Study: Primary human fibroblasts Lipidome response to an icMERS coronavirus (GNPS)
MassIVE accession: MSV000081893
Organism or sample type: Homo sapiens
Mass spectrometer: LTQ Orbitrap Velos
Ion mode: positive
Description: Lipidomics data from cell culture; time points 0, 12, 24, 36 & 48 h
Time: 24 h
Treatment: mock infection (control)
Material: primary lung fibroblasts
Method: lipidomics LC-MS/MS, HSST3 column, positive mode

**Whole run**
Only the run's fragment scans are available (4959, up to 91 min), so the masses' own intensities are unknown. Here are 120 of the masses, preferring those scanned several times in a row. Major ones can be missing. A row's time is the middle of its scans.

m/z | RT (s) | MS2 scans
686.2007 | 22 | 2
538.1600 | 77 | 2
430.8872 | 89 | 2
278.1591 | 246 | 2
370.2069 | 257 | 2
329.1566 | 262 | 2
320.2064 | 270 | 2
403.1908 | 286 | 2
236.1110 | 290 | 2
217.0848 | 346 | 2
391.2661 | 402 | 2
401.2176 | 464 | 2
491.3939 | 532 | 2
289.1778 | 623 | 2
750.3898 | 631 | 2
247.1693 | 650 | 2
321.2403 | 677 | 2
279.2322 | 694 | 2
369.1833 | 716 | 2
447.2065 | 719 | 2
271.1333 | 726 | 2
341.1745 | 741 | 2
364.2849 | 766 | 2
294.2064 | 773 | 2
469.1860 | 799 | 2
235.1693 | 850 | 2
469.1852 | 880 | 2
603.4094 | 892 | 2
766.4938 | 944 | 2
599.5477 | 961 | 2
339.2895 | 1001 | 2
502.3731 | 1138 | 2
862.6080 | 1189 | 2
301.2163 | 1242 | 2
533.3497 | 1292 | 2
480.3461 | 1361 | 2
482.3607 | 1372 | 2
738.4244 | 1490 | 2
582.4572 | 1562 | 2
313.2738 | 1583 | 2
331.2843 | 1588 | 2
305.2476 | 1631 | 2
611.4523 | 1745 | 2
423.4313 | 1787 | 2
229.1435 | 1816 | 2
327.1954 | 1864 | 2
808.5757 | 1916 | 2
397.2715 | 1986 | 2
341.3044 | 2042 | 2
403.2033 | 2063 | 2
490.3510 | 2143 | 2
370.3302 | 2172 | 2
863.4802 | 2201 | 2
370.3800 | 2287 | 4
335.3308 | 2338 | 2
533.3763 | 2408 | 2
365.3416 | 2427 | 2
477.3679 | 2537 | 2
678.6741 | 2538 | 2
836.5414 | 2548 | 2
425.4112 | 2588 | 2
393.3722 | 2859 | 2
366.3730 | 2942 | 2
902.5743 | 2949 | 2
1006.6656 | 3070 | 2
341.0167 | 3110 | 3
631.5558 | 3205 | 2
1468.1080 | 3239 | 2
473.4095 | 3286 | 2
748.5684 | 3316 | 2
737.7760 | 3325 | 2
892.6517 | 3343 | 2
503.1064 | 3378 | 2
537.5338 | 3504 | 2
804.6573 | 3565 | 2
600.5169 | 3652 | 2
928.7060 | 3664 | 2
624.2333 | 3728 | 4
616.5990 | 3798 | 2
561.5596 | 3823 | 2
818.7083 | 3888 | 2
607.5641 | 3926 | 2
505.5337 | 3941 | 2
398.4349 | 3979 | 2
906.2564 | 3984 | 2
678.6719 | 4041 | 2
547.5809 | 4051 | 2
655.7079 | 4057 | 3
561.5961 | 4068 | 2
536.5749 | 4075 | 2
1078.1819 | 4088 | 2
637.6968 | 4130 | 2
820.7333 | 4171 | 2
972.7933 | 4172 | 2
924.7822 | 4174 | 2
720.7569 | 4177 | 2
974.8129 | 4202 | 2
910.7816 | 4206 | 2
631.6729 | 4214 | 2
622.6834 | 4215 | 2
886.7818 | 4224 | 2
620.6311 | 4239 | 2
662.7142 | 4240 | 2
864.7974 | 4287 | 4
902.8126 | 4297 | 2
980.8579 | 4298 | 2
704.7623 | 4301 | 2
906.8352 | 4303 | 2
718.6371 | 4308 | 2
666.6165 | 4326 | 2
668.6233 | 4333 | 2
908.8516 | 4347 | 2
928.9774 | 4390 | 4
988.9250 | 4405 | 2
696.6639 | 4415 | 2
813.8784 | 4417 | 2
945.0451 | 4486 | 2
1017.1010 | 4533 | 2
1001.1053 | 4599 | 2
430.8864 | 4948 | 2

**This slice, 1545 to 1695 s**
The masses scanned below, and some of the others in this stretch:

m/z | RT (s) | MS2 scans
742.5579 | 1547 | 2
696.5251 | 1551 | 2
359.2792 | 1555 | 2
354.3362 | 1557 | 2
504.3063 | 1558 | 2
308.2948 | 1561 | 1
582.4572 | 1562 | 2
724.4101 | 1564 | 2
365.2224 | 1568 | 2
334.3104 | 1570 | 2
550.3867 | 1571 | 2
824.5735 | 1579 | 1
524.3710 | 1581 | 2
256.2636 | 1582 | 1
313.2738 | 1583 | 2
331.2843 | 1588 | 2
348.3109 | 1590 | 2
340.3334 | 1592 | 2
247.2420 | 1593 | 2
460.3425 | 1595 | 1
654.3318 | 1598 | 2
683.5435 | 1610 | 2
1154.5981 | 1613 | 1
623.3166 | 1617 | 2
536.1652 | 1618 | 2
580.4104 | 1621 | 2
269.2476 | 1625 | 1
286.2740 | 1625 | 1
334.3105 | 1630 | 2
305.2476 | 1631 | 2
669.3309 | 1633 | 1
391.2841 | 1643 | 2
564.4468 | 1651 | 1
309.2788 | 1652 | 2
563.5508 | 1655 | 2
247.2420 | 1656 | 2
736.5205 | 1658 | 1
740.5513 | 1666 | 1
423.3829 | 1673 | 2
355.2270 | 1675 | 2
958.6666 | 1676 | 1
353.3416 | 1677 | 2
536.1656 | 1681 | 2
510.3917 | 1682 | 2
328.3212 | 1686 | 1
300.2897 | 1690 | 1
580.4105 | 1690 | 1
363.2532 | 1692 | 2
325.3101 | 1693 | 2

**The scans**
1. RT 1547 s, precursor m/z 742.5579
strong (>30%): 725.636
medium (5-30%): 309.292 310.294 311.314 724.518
Best ion formula, uncertain: C38H78NO12+. What was isolated is the M+2 isotope of that ion.

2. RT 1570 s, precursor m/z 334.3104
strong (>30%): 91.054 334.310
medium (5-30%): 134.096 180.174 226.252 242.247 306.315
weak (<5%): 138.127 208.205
Composition C22H40NO+; not identified further. Estimated probability 1.00.
Assigned peaks: m/z 91.054 C7H7+; m/z 134.096 C9H12N+; m/z 180.174 C12H22N+; m/z 208.205 C14H26N+; m/z 226.252 C15H32N+; m/z 242.247 C15H32NO+; m/z 306.315 C21H40N+; m/z 334.310 C22H40NO+ precursor

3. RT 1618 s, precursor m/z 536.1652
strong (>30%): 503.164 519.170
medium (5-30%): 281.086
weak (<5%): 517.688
Reads as siloxane background ion. This scan alone may not settle the call. Estimated probability 0.93.

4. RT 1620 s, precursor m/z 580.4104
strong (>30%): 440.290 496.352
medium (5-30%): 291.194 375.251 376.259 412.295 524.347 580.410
Best ion formula, uncertain: C35H54N3O4+. Estimated probability 0.64.
Assigned peaks: m/z 291.194 C18H27O3+; m/z 375.251 C23H35O4+; m/z 412.295 C25H38N3O2+; m/z 440.290 C26H38N3O3+; m/z 524.347 C31H46N3O4+; m/z 580.410 C35H54N3O4+ precursor

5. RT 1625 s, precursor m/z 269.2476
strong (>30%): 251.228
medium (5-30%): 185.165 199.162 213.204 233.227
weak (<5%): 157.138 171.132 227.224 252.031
Best ion formula, uncertain: C17H33O2+. Another ion of the same compound would help confirm this. Some main peaks are unassigned, so the spectrum may be mixed.

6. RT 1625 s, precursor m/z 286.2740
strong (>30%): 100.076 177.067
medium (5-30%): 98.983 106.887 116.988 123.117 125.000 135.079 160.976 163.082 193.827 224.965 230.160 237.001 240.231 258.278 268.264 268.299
Ion C17H36NO2+, likely [M+H]+ of C17H35NO2; structure open.

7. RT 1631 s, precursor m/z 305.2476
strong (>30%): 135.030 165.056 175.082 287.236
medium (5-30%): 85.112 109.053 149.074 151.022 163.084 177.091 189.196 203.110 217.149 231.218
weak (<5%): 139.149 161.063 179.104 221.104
Best ion formula, uncertain: C20H33O2+. Some main peaks are unassigned, so the spectrum may be mixed.

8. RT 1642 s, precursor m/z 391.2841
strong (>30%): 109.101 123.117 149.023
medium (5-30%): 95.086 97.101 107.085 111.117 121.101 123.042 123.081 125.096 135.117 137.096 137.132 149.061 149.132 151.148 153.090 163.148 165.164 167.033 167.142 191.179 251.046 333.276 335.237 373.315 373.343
Best ion formula, uncertain: C24H39O4+. Estimated probability 0.84.
Assigned peaks: m/z 95.086 C7H11+; m/z 97.101 C7H13+; m/z 107.085 C8H11+; m/z 109.101 C8H13+; m/z 111.117 C8H15+; m/z 121.101 C9H13+; m/z 123.081 C8H11O+; m/z 123.117 C9H15+; m/z 125.096 C8H13O+; m/z 135.117 C10H15+; m/z 137.096 C9H13O+; m/z 137.132 C10H17+; m/z 149.023 C8H5O3+; m/z 149.061 C9H9O2+; m/z 149.132 C11H17+; m/z 151.148 C11H19+; m/z 153.090 C9H13O2+; m/z 163.148 C12H19+; m/z 165.164 C12H21+; m/z 167.033 C8H7O4+; m/z 167.142 C11H19O+; m/z 191.179 C14H23+; m/z 333.276 C22H37O2+

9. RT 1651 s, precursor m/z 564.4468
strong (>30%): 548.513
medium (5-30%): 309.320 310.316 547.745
Best ion formula, uncertain: C30H62NO8+. This scan alone may not settle the call. Some main peaks are unassigned, so the spectrum may be mixed.

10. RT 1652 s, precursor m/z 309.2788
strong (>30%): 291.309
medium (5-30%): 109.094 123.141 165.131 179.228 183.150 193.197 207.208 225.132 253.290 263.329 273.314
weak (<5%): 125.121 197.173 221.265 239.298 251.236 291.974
Composition C20H37O2+; not identified further. This scan alone may not settle the call. Some main peaks are unassigned, so the spectrum may be mixed.

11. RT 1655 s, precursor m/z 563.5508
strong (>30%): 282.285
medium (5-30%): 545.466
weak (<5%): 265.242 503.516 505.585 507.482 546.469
Best ion formula, uncertain: C36H71N2O2+. This scan alone may not settle the call. Some main peaks are unassigned, so the spectrum may be mixed.

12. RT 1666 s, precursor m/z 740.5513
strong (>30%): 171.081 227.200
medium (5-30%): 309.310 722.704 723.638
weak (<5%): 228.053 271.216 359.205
[M+NH4]+ of C38H74O12; a weak lead is CCCCCCCCCCCC(=O)OCCOCCOCCOCCOCCOCCOCCOCCOCCOC(=O)CCCCCCC or something close to it. This scan alone may not settle the call. Estimated probability 0.61.
Assigned peaks: m/z 171.081 C12H11O+; m/z 227.200 C14H27O2+

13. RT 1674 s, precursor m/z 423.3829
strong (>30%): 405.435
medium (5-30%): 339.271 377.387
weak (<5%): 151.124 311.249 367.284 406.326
Composition C27H51O3+; not identified further. This scan alone may not settle the call. Some main peaks are unassigned, so the spectrum may be mixed.

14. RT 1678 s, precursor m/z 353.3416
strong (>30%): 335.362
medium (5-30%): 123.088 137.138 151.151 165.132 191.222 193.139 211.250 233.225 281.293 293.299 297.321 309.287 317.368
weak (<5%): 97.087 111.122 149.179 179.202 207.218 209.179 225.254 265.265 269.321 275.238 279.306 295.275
Composition C23H45O2+; not identified further. This scan alone may not settle the call. Some main peaks are unassigned, so the spectrum may be mixed.

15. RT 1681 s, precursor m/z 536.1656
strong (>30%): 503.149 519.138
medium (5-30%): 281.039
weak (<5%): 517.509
Reads as siloxane background ion. This scan alone may not settle the call. Estimated probability 0.93.

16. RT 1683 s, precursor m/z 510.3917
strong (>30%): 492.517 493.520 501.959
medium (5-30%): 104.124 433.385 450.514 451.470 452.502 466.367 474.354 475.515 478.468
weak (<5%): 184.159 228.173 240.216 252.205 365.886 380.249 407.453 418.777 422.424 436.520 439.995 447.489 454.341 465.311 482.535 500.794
Best ion formula, uncertain: C26H57NO6P+. This scan alone may not settle the call. Some main peaks are unassigned, so the spectrum may be mixed.

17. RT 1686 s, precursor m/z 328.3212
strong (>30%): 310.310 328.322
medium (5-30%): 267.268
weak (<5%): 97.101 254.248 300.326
[M+H]+ of C20H41NO2; a weak lead is NAE 18:0, CCCCCCCCCCCCCCCCCC(=O)NCCO or something close to it. Estimated probability 0.57.
Assigned peaks: m/z 254.248 C16H32NO+; m/z 267.268 C18H35O+; m/z 310.310 C20H40NO+; m/z 328.322 C20H42NO2+ precursor
Chance of each structure for C20H41NO2 [M+H]+: NAE 18:0, CCCCCCCCCCCCCCCCCC(=O)NCCO (0.18); N-(hydroxymethyl)-N-methyloctadecanamide, CCCCCCCCCCCCCCCCCC(=O)N(C)CO (0.07); something else (0.75)

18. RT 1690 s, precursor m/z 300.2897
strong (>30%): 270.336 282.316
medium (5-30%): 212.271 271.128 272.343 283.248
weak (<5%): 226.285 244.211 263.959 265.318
Best ion formula, uncertain: C18H38NO2+.

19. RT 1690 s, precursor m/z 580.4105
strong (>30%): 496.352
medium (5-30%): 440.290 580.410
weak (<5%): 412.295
Best ion formula, uncertain: C35H54N3O4+. Estimated probability 0.64.
Assigned peaks: m/z 440.290 C26H38N3O3+; m/z 580.410 C35H54N3O4+ precursor

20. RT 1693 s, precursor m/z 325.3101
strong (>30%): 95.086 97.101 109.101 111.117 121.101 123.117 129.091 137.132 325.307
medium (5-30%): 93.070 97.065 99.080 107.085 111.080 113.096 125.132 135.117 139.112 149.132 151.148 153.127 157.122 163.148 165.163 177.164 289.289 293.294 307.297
Ion C21H41O2+, likely [M+H]+ of C21H40O2; structure open. Estimated probability 0.91.
Assigned peaks: m/z 93.070 C7H9+; m/z 95.086 C7H11+; m/z 97.065 C6H9O+; m/z 97.101 C7H13+; m/z 99.080 C6H11O+; m/z 107.085 C8H11+; m/z 109.101 C8H13+; m/z 111.080 C7H11O+; m/z 111.117 C8H15+; m/z 113.096 C7H13O+; m/z 121.101 C9H13+; m/z 123.117 C9H15+; m/z 125.132 C9H17+; m/z 129.091 C7H13O2+; m/z 135.117 C10H15+; m/z 137.132 C10H17+; m/z 139.112 C9H15O+; m/z 149.132 C11H17+; m/z 151.148 C11H19+; m/z 153.127 C10H17O+; m/z 157.122 C9H17O2+; m/z 163.148 C12H19+; m/z 165.163 C12H21+; m/z 177.164 C13H21+; m/z 289.289 C21H37+; m/z 307.297 C21H39O+; m/z 325.307 C21H41O2+ precursor

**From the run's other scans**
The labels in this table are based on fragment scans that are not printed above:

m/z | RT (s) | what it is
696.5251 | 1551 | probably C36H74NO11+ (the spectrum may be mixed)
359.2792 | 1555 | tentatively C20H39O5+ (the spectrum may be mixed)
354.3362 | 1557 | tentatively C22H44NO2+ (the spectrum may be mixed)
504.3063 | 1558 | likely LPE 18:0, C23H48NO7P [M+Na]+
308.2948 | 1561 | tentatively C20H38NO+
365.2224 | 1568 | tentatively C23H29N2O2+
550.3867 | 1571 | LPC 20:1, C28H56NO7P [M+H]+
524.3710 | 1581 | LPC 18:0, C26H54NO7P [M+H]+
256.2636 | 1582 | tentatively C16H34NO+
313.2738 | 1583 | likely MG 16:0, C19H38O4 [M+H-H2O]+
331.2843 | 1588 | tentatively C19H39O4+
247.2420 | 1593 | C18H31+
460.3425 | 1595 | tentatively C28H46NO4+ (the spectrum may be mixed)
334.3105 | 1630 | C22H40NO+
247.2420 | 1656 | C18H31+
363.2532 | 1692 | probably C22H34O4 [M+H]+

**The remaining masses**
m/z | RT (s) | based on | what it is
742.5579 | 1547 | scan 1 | perhaps an isotope peak of C38H78NO12+
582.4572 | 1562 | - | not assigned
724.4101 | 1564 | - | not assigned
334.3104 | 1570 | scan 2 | C22H40NO+
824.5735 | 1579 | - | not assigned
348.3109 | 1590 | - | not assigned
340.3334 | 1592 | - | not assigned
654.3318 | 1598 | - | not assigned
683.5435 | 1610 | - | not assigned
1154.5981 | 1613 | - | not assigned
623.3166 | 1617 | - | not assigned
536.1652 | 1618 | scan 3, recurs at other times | probably a siloxane background ion (perhaps background, or a peak's tail)
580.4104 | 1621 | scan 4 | tentatively C35H54N3O4+
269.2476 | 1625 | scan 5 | tentatively C17H33O2+ (the spectrum may be mixed)
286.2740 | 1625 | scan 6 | probably C17H35NO2 [M+H]+
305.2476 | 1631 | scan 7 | tentatively C20H33O2+ (the spectrum may be mixed)
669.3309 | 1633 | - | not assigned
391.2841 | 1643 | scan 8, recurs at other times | tentatively C24H39O4+ (perhaps background, or a peak's tail)
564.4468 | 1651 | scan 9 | tentatively C30H62NO8+ (the spectrum may be mixed)
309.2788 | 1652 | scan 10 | probably C20H37O2+ (the spectrum may be mixed)
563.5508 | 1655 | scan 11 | tentatively C36H71N2O2+ (the spectrum may be mixed)
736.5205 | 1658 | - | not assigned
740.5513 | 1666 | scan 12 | tentatively CCCCCCCCCCCC(=O)OCCOCCOCCOCCOCCOCCOCCOCCOCCOC(=O)CCCCCCC or an isomer, C38H74O12 [M+NH4]+, usually a lab contaminant
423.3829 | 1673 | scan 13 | probably C27H51O3+ (the spectrum may be mixed)
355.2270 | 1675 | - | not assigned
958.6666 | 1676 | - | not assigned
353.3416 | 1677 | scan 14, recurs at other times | probably C23H45O2+ (the spectrum may be mixed) (perhaps background, or a peak's tail)
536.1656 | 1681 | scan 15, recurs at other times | probably a siloxane background ion (perhaps background, or a peak's tail)
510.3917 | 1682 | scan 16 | tentatively C26H57NO6P+ (the spectrum may be mixed)
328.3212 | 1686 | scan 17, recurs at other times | tentatively NAE 18:0 or an isomer, C20H41NO2 [M+H]+ (perhaps background, or a peak's tail)
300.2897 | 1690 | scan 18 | tentatively C18H38NO2+
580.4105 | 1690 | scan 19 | tentatively C35H54N3O4+
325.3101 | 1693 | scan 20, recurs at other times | probably C21H40O2 [M+H]+ (perhaps background, or a peak's tail)